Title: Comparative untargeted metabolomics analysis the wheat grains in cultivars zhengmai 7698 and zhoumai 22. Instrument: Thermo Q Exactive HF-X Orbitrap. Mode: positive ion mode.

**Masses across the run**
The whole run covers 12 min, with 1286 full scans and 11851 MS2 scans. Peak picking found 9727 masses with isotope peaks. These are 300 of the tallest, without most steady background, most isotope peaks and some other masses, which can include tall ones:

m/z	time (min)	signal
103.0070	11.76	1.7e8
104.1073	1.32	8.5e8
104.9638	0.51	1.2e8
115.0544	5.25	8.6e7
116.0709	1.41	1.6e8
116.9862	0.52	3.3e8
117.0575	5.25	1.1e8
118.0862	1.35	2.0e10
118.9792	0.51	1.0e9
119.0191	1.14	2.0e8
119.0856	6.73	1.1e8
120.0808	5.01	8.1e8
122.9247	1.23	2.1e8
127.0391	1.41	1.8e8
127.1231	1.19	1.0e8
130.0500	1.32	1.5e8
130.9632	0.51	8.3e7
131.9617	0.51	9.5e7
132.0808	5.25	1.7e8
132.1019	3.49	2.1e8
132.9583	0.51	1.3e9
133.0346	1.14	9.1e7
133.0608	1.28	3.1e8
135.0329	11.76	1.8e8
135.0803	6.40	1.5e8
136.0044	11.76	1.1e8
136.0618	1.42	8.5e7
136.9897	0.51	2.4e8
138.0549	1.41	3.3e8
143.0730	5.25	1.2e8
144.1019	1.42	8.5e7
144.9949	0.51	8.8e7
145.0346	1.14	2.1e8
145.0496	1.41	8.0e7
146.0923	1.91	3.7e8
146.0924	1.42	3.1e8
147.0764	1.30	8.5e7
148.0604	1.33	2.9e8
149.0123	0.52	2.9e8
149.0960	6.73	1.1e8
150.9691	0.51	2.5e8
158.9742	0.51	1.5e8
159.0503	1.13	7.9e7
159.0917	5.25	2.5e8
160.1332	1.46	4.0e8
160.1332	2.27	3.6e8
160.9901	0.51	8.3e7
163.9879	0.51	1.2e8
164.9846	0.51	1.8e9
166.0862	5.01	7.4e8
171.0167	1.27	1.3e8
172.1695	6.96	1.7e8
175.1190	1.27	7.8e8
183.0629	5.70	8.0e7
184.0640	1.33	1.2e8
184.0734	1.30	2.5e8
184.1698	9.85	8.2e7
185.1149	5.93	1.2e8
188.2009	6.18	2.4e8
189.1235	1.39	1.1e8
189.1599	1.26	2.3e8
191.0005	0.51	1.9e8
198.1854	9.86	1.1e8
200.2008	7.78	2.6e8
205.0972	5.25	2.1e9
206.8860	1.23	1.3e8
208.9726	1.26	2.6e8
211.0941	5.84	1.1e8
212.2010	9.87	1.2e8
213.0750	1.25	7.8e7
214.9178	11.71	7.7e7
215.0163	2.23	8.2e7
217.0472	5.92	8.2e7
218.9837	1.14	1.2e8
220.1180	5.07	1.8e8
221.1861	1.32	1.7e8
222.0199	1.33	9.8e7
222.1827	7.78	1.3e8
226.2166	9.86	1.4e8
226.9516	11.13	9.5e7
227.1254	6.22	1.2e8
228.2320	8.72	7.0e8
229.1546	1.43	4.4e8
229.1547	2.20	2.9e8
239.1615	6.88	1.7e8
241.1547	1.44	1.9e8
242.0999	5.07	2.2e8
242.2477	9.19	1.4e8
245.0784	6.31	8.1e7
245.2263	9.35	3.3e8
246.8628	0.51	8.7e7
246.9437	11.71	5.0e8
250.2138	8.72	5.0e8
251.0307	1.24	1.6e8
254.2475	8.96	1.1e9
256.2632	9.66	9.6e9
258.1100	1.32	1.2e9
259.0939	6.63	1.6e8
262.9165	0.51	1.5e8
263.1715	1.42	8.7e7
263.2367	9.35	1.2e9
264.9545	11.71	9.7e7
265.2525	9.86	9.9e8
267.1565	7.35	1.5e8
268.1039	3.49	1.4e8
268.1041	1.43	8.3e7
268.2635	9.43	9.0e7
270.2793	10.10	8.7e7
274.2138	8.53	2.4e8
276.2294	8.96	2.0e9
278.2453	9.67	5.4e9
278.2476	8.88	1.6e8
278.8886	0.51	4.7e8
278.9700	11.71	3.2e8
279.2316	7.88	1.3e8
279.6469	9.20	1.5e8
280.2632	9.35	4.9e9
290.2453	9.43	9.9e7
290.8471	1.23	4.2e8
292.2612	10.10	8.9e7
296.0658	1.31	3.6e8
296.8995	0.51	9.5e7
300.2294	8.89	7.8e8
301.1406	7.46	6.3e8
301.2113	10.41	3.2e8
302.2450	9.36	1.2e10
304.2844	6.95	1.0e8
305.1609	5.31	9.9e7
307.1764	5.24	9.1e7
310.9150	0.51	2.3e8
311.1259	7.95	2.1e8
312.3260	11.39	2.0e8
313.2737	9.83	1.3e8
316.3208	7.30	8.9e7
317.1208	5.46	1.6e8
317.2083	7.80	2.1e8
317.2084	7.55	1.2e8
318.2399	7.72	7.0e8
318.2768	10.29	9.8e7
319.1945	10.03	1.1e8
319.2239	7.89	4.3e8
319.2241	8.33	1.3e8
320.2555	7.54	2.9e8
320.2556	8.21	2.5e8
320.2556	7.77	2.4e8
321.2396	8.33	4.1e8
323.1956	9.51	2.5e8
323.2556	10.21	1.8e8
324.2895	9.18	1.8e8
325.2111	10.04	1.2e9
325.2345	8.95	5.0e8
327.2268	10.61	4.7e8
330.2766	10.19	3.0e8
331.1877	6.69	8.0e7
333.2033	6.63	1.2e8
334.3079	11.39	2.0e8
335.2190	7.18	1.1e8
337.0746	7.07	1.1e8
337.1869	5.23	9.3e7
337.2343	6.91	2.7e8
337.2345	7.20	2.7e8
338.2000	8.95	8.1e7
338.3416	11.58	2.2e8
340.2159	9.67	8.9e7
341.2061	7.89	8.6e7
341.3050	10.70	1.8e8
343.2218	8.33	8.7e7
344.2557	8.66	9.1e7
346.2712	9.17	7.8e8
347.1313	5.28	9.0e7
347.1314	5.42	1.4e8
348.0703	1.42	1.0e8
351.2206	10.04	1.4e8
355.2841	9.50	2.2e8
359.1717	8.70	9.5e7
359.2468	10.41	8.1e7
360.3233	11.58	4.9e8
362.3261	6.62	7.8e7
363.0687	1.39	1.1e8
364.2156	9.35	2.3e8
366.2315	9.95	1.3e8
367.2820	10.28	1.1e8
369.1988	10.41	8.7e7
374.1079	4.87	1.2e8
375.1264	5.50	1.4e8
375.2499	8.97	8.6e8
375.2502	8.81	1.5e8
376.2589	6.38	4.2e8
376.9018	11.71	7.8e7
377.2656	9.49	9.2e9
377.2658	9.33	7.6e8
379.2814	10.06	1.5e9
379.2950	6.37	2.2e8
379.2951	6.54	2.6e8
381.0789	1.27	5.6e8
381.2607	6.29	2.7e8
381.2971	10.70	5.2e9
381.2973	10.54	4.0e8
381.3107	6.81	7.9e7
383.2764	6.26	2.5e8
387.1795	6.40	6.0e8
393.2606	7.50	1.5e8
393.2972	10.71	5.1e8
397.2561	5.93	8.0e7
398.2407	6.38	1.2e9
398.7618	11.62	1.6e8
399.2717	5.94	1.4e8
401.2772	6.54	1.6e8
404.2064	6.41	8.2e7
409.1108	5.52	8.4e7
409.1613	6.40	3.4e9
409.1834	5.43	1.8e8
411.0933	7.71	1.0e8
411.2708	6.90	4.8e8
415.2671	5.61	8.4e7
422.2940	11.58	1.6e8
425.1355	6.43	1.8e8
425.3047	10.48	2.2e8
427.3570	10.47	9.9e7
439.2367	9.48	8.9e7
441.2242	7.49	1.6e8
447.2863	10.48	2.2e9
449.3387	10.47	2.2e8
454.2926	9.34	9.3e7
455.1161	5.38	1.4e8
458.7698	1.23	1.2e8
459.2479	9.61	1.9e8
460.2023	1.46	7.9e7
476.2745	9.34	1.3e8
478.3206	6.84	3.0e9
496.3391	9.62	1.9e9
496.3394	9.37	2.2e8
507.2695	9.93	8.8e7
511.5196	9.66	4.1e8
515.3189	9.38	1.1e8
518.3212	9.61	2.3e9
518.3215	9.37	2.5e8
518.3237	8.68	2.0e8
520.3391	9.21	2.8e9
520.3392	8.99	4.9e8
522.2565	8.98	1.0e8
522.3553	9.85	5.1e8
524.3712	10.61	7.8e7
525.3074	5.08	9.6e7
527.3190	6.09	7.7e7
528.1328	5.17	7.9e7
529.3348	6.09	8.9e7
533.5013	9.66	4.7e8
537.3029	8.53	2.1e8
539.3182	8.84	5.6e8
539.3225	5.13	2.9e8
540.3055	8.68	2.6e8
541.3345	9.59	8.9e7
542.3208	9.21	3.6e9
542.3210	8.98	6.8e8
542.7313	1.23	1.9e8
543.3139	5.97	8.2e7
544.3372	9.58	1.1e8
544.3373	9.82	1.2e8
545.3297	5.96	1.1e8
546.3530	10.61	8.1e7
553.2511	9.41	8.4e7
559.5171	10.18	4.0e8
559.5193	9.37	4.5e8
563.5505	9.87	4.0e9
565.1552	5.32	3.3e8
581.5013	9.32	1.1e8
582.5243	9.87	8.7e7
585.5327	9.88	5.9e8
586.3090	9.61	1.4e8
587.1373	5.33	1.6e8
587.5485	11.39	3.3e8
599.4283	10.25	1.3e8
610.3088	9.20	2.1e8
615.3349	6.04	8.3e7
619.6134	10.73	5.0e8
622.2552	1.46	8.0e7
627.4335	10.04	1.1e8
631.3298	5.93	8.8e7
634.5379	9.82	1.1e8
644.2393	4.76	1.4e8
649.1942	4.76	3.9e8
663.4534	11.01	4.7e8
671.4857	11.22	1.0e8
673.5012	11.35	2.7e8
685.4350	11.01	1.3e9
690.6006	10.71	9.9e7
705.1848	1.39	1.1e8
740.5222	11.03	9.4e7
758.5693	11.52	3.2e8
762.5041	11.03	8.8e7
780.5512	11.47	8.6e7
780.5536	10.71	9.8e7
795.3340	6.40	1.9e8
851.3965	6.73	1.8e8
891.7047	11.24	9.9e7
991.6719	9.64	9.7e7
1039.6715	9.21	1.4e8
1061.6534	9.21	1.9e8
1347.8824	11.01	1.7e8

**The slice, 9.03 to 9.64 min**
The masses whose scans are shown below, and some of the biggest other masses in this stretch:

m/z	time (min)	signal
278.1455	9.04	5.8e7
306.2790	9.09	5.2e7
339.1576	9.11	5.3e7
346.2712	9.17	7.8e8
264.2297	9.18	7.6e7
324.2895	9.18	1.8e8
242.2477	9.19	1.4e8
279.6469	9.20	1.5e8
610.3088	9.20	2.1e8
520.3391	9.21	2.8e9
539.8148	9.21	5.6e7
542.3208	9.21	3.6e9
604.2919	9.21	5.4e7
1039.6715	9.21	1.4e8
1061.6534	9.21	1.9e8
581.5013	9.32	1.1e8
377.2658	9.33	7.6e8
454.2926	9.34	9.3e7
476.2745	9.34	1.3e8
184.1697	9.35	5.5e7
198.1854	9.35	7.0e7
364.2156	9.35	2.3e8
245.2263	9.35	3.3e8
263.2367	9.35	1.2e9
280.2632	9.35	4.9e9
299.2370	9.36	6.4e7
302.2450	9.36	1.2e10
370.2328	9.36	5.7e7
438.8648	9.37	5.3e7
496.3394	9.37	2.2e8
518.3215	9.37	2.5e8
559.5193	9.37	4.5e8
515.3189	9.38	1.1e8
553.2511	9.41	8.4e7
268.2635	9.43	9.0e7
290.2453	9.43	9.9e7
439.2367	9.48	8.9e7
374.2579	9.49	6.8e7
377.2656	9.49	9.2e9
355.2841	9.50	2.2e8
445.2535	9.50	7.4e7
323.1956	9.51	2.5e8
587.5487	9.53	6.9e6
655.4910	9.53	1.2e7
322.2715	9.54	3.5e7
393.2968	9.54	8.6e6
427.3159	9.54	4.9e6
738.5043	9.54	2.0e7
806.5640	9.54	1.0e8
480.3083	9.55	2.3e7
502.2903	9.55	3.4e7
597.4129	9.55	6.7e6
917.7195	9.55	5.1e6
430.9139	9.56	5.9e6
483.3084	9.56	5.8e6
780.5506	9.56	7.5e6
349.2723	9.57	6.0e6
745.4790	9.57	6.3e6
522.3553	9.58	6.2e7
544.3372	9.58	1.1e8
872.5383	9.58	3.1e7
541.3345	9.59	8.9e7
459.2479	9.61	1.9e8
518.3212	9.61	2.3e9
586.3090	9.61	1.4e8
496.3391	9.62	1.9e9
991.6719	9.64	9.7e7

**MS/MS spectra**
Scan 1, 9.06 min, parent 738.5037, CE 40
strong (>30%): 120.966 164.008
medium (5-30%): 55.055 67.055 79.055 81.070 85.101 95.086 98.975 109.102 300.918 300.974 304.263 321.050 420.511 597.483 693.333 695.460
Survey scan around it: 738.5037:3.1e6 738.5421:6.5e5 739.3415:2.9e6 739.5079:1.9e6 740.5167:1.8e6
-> Likely the lipid PE 34:2 (C39H74NO8P, [M+Na]+).
Assigned peaks:
  304.263 C18H35NNaO+
  164.008 C2H8NNaO4P+
  109.102 C8H13+
  95.086 C7H11+
  85.101 C6H13+
  81.070 C6H9+
  79.055 C6H7+
  67.055 C5H7+
  55.055 C4H7+

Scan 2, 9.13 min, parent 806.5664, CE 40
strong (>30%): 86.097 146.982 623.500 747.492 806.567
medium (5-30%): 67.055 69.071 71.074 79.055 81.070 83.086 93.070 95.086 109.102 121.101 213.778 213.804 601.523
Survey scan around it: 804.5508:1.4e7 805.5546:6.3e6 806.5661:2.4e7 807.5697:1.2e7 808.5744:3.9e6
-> Tentative composition C44H82NNaO8P+. Likely class: Glycerophospholipids.
Assigned peaks:
  806.567 C44H82NNaO8P+ (precursor)
  146.982 C2H5NaO4P+
  121.101 C9H13+
  109.102 C8H13+
  95.086 C7H11+
  93.070 C7H9+
  86.097 C5H12N+
  83.086 C6H11+
  81.070 C6H9+
  79.055 C6H7+
  69.071 C5H9+
  67.055 C5H7+

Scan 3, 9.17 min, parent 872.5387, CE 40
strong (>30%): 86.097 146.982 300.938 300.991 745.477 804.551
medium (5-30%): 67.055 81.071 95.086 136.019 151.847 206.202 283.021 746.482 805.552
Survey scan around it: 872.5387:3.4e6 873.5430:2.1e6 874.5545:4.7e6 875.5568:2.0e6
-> Fragments with one fitting formula: 95.086 C7H11+, 86.097 C5H12N+, 81.071 C6H9+, 67.055 C5H7+.

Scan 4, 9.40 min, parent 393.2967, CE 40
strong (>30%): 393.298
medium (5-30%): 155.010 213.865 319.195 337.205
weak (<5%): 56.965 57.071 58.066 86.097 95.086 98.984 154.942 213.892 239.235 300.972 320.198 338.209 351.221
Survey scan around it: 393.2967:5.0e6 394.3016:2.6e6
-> Fragments with one fitting formula: 95.086 C7H11+, 86.097 C5H12N+, 58.066 C3H8N+.

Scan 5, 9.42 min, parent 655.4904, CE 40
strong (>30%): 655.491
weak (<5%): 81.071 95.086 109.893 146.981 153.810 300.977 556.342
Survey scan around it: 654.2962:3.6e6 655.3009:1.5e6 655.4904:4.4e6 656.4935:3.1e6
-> Tentative composition C39H68NaO6+. A better scan would help confirm this.

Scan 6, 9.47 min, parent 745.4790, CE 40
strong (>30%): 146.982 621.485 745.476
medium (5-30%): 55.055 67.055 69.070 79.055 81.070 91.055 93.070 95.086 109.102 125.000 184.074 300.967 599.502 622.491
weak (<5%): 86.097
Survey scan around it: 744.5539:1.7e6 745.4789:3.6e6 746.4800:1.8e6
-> Fragments with one fitting formula: 109.102 C8H13+, 95.086 C7H11+, 93.070 C7H9+, 91.055 C7H7+, 81.070 C6H9+, 79.055 C6H7+, 69.070 C5H9+, 67.055 C5H7+.

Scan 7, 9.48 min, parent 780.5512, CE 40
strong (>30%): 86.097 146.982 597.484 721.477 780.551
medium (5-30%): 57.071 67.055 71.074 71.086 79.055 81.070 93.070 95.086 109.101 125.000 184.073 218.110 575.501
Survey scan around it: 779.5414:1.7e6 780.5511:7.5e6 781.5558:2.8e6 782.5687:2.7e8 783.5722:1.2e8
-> C42H80NNaO8P+; most likely C42H80NO8P as [M+Na]+. No structure assigned. Likely class: Glycerophospholipids.
Assigned peaks:
  780.551 C42H80NNaO8P+ (precursor)
  721.477 C39H71NaO8P+ (loss of C3H9N)
  575.501 C35H68NaO4+
  146.982 C2H5NaO4P+
  109.101 C8H13+
  95.086 C7H11+
  93.070 C7H9+
  86.097 C5H12N+
  81.070 C6H9+
  79.055 C6H7+
  71.086 C5H11+
  67.055 C5H7+
  57.071 C4H9+

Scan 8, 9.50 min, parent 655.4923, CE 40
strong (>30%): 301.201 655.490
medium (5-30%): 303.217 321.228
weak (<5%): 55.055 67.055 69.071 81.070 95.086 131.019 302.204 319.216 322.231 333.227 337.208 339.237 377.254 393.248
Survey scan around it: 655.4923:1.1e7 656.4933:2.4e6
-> Tentative composition C39H68NaO6+.
Assigned peaks:
  655.490 C39H68NaO6+ (precursor)
  321.228 C16H33O6+
  303.217 C16H31O5+
  301.201 C16H29O5+
  95.086 C7H11+
  81.070 C6H9+

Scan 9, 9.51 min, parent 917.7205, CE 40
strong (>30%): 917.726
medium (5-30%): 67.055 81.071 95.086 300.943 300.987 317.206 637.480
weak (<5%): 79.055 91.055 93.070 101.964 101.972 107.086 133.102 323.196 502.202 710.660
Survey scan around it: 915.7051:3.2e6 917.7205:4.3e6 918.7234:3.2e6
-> Tentative composition C57H98NaO7+.
Assigned peaks:
  917.726 C57H98NaO7+ (precursor)
  710.660 C48H86O3+•
  637.480 C39H66NaO5+
  133.102 C10H13+
  107.086 C8H11+
  95.086 C7H11+
  93.070 C7H9+
  91.055 C7H7+
  81.071 C6H9+
  79.055 C6H7+
  67.055 C5H7+

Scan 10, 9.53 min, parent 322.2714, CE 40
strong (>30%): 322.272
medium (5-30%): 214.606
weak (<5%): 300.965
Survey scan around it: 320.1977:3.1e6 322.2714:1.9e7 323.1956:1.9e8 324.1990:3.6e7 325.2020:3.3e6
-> Ion formula C18H37NNaO2+; adduct and structure open. This ion alone may not settle the call.

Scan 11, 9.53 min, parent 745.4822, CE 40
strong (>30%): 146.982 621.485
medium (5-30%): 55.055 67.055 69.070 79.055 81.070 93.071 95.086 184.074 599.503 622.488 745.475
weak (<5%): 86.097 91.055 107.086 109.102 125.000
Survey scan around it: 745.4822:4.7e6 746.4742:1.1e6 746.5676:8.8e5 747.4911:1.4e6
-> Fragments with one fitting formula: 95.086 C7H11+, 93.071 C7H9+, 81.070 C6H9+, 79.055 C6H7+, 69.070 C5H9+, 67.055 C5H7+, 55.055 C4H7+.

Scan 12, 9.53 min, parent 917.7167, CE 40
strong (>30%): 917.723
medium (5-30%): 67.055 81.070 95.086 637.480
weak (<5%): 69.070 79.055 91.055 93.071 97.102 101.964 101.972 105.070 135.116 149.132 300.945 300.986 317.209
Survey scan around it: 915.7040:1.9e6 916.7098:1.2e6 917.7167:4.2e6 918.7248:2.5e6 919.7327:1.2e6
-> Tentative composition C57H98NaO7+.
Assigned peaks:
  917.723 C57H98NaO7+ (precursor)
  637.480 C39H66NaO5+
  317.209 C18H30NaO3+
  135.116 C10H15+
  105.070 C8H9+
  97.102 C7H13+
  95.086 C7H11+
  93.071 C7H9+
  91.055 C7H7+
  81.070 C6H9+
  79.055 C6H7+
  69.070 C5H9+
  67.055 C5H7+

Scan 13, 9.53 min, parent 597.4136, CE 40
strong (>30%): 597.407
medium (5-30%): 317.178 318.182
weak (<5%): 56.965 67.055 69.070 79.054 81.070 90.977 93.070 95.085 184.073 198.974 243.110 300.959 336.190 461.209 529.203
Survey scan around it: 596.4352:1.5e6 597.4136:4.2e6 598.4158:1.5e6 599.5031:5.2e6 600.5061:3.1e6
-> Fragments with one fitting formula: 95.085 C7H11+, 93.070 C7H9+, 81.070 C6H9+, 79.054 C6H7+, 69.070 C5H9+, 67.055 C5H7+.

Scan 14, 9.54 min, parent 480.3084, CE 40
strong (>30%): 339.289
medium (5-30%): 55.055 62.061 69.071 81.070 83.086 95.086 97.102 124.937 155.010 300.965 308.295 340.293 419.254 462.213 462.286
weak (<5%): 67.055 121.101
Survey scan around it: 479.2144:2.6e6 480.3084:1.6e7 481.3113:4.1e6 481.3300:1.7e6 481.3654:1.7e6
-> Level 3: LPE 18:1 | C23H46NO7P | [M+H]+.
Assigned peaks:
  339.289 C21H39O3+
  308.295 C20H38NO+
  155.010 C3H8O5P+
  121.101 C9H13+
  97.102 C7H13+
  95.086 C7H11+
  83.086 C6H11+
  81.070 C6H9+
  69.071 C5H9+
  67.055 C5H7+
  62.061 C2H8NO+
  55.055 C4H7+

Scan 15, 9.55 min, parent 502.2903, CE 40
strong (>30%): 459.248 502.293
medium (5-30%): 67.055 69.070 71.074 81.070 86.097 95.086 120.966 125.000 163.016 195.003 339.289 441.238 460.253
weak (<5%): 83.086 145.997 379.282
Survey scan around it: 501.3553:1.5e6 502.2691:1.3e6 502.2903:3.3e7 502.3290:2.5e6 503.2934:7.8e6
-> Elutes with scan 14, and together they fit one molecule, C23H46NO7P, as [M+H]+ there and [M+Na]+ here. So this ion is probably C23H46NNaO7P+.
Assigned peaks:
  502.293 C23H46NNaO7P+ (precursor)
  459.248 C21H41NaO7P+ (loss of C2H5N)
  441.238 C21H39NaO6P+ (loss of C2H7NO)
  379.282 C21H40NaO4+
  339.289 C21H39O3+
  195.003 C3H9NaO6P+
  145.997 C2H6NNaO3P+
  95.086 C7H11+
  86.097 C5H12N+
  83.086 C6H11+
  81.070 C6H9+
  69.070 C5H9+
  67.055 C5H7+

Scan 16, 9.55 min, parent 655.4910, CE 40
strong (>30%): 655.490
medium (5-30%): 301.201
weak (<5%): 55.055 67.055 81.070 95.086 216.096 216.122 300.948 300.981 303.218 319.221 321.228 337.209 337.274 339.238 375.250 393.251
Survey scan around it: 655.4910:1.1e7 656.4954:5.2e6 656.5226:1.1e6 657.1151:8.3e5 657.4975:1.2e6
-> Tentative composition C39H68NaO6+.
Assigned peaks:
  655.490 C39H68NaO6+ (precursor)
  375.250 C21H36NaO4+
  337.274 C21H37O3+
  321.228 C16H33O6+
  303.218 C16H31O5+
  301.201 C16H29O5+
  95.086 C7H11+
  81.070 C6H9+
  67.055 C5H7+
  55.055 C4H7+

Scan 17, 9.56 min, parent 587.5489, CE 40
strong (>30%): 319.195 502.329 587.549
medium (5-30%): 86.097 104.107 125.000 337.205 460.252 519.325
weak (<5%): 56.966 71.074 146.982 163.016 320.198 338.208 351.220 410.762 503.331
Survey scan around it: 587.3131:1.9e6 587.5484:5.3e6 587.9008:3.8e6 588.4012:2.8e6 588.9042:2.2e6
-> Fragments with one fitting formula: 104.107 C5H14NO+, 86.097 C5H12N+. The spectrum may be mixed.

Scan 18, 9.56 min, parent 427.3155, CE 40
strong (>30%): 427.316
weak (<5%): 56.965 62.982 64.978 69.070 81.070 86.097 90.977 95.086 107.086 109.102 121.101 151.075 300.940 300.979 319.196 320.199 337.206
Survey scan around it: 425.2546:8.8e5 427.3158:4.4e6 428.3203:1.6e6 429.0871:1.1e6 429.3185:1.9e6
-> Fragments with one fitting formula: 121.101 C9H13+, 109.102 C8H13+, 107.086 C8H11+, 95.086 C7H11+, 86.097 C5H12N+, 81.070 C6H9+, 69.070 C5H9+.

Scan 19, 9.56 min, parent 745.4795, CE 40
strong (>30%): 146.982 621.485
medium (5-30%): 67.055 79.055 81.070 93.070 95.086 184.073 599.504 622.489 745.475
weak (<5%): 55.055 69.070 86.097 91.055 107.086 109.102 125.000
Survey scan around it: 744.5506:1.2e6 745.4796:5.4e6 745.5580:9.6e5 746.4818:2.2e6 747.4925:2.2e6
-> Fragments with one fitting formula: 95.086 C7H11+, 93.070 C7H9+, 81.070 C6H9+, 79.055 C6H7+, 67.055 C5H7+.

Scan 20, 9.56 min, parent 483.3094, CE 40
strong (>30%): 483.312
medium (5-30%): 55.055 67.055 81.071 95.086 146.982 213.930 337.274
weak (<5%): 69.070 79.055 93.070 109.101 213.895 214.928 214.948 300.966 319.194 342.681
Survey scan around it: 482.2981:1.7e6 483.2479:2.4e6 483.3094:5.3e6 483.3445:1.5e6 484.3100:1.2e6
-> Fragments with one fitting formula: 109.101 C8H13+, 95.086 C7H11+, 93.070 C7H9+, 81.071 C6H9+, 79.055 C6H7+, 69.070 C5H9+, 67.055 C5H7+, 55.055 C4H7+.

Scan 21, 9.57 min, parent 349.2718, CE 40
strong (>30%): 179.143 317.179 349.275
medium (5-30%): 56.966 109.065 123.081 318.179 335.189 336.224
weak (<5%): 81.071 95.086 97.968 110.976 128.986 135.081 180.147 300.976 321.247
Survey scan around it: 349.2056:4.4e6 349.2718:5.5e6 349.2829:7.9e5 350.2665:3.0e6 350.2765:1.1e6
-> Tentative composition C22H37O3+.

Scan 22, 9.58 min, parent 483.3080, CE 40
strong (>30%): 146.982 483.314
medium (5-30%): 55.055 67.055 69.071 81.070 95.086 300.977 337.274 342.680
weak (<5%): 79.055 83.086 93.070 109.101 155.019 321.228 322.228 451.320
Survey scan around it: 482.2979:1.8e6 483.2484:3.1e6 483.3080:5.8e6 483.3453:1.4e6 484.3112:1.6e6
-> Fragments with one fitting formula: 109.101 C8H13+, 95.086 C7H11+, 93.070 C7H9+, 83.086 C6H11+, 81.070 C6H9+, 79.055 C6H7+, 69.071 C5H9+, 67.055 C5H7+, 55.055 C4H7+.

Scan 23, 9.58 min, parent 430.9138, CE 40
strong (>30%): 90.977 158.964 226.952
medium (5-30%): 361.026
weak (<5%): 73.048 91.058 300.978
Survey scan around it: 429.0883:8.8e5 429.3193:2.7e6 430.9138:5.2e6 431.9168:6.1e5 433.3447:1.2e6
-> Likely salt cluster ion.

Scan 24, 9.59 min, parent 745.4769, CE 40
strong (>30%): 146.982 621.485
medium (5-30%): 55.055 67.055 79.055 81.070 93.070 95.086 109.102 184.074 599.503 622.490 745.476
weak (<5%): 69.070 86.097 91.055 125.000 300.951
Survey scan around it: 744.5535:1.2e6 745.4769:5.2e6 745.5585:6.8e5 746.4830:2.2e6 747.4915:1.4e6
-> Fragments with one fitting formula: 109.102 C8H13+, 95.086 C7H11+, 93.070 C7H9+, 81.070 C6H9+, 79.055 C6H7+, 67.055 C5H7+, 55.055 C4H7+.

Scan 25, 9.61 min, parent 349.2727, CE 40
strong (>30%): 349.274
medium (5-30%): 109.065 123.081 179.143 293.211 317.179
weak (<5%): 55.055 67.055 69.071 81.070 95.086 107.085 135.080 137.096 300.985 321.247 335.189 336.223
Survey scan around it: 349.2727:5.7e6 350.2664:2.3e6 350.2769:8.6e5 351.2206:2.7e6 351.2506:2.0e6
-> Tentative composition C22H37O3+.
Assigned peaks:
  349.274 C22H37O3+ (precursor)
  293.211 C18H29O3+ (loss of C4H8)
  179.143 C12H19O+
  137.096 C9H13O+
  135.080 C9H11O+
  123.081 C8H11O+
  109.065 C7H9O+
  107.085 C8H11+
  95.086 C7H11+
  81.070 C6H9+
  69.071 C5H9+
  67.055 C5H7+
  55.055 C4H7+

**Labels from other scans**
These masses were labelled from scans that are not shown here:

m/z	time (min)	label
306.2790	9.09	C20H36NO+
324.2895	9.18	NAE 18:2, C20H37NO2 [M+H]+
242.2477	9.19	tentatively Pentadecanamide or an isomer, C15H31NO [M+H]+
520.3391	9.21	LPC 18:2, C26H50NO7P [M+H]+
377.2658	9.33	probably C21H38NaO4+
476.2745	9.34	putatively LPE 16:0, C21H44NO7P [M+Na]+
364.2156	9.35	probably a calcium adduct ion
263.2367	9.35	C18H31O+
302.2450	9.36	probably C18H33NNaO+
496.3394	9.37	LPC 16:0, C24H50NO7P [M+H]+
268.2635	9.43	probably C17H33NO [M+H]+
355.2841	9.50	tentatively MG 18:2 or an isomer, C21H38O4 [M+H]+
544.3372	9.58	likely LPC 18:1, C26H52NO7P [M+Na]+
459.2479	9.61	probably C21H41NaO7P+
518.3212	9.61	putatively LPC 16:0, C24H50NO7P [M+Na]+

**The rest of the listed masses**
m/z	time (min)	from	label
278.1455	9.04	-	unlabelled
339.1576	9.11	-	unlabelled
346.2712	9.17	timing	probably [M+Na]+ of the molecule that gives 324.2895 (NAE 18:2)
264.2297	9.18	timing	probably [M+Na]+ of the molecule that gives 242.2477 (tentatively Pentadecanamide or an isomer)
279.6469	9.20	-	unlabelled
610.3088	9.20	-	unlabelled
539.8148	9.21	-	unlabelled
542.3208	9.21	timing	probably [M+Na]+ of the molecule that gives 520.3391 (LPC 18:2)
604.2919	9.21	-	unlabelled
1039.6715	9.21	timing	probably [2M+H]+ of the molecule that gives 520.3391 (LPC 18:2)
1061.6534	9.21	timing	probably [2M+Na]+ of the molecule that gives 520.3391 (LPC 18:2)
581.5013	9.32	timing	probably [2M+Na]+ of the molecule that gives 302.2450 (C18H33NO)
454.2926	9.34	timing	probably [M+H]+ of the molecule that gives 476.2745 (putatively LPE 16:0)
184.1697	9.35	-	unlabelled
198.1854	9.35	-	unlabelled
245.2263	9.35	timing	probably [M+H-H2O]+ of the molecule that gives 263.2367 (C18H30O)
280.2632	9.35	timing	probably [M+H]+ of the molecule that gives 302.2450 (C18H33NO)
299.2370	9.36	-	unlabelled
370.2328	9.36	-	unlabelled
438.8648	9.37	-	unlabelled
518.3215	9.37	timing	probably [M+Na]+ of the molecule that gives 496.3394 (LPC 16:0)
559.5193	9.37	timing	probably [2M+H]+ of the molecule that gives 302.2450 (C18H33NO)
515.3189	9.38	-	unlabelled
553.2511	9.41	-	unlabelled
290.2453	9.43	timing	probably [M+Na]+ of the molecule that gives 268.2635 (C17H33NO)
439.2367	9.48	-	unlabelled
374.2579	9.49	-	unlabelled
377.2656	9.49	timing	probably [M+Na]+ of the molecule that gives 355.2841 (tentatively MG 18:2 or an isomer)
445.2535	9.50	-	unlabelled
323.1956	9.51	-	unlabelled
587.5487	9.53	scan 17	unlabelled
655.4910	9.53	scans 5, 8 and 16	tentatively C39H68NaO6+
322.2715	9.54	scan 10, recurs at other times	probably C18H37NNaO2+ (perhaps background, or a peak's tail)
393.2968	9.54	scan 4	unlabelled
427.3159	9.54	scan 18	unlabelled
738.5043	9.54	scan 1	likely PE 34:2, C39H74NO8P [M+Na]+
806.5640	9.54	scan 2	tentatively C44H82NNaO8P+
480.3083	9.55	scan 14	LPE 18:1, C23H46NO7P [M+H]+
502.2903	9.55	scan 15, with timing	probably [M+Na]+ of the molecule that gives 480.3083 (LPE 18:1)
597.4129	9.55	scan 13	unlabelled
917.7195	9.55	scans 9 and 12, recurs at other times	tentatively C57H98NaO7+ (perhaps background, or a peak's tail)
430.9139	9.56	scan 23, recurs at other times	probably a salt cluster ion (perhaps background, or a peak's tail)
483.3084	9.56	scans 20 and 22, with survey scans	probably an isotope peak of 480.3083
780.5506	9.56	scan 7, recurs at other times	probably C42H80NO8P [M+Na]+ (perhaps background, or a peak's tail)
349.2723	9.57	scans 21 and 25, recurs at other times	tentatively C22H37O3+ (perhaps background, or a peak's tail)
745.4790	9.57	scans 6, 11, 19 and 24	unlabelled
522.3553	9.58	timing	probably [M+H]+ of the molecule that gives 544.3372 (likely LPC 18:1)
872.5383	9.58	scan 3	unlabelled
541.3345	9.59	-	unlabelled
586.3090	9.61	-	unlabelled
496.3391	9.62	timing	probably [M+H]+ of the molecule that gives 518.3212 (putatively LPC 16:0)
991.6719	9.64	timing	probably [2M+H]+ of the molecule that gives 518.3212 (putatively LPC 16:0)

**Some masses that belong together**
- At 9.18 min, 2 masses probably come from one molecule, NAE 18:2 (C20H37NO2): 324.2895 [M+H]+ and 346.2712 [M+Na]+.
- At 9.19 min, 2 masses probably come from one molecule, tentatively Pentadecanamide or an isomer (C15H31NO): 242.2477 [M+H]+ and 264.2297 [M+Na]+.
- At 9.21 min, 4 masses probably come from one molecule, LPC 18:2 (C26H50NO7P): 520.3391 [M+H]+, 542.3208 [M+Na]+, 1039.6715 [2M+H]+ and 1061.6534 [2M+Na]+.
- At 9.34 min, 2 masses probably come from one molecule, putatively LPE 16:0 (C21H44NO7P): 476.2745 [M+Na]+ and 454.2926 [M+H]+.
- At 9.35 min, 2 masses probably come from one molecule, C18H30O: 263.2367 [M+H]+ and 245.2263 [M+H-H2O]+.
- At 9.36 min, 4 masses probably come from one molecule, C18H33NO: 302.2450 [M+Na]+, 280.2632 [M+H]+, 559.5193 [2M+H]+ and 581.5013 [2M+Na]+.
- At 9.37 min, 2 masses probably come from one molecule, LPC 16:0 (C24H50NO7P): 496.3394 [M+H]+ and 518.3215 [M+Na]+.
- At 9.43 min, 2 masses probably come from one molecule, C17H33NO: 268.2635 [M+H]+ and 290.2453 [M+Na]+.
- At 9.50 min, 2 masses probably come from one molecule, tentatively MG 18:2 or an isomer (C21H38O4): 355.2841 [M+H]+ and 377.2656 [M+Na]+.
- At 9.55 min, 2 masses probably come from one molecule, LPE 18:1 (C23H46NO7P): 480.3083 [M+H]+ and 502.2903 [M+Na]+.
- At 9.58 min, 2 masses probably come from one molecule, likely LPC 18:1 (C26H52NO7P): 544.3372 [M+Na]+ and 522.3553 [M+H]+.
- At 9.61 min, 3 masses probably come from one molecule, putatively LPC 16:0 (C24H50NO7P): 518.3212 [M+Na]+, 496.3391 [M+H]+ and 991.6719 [2M+H]+.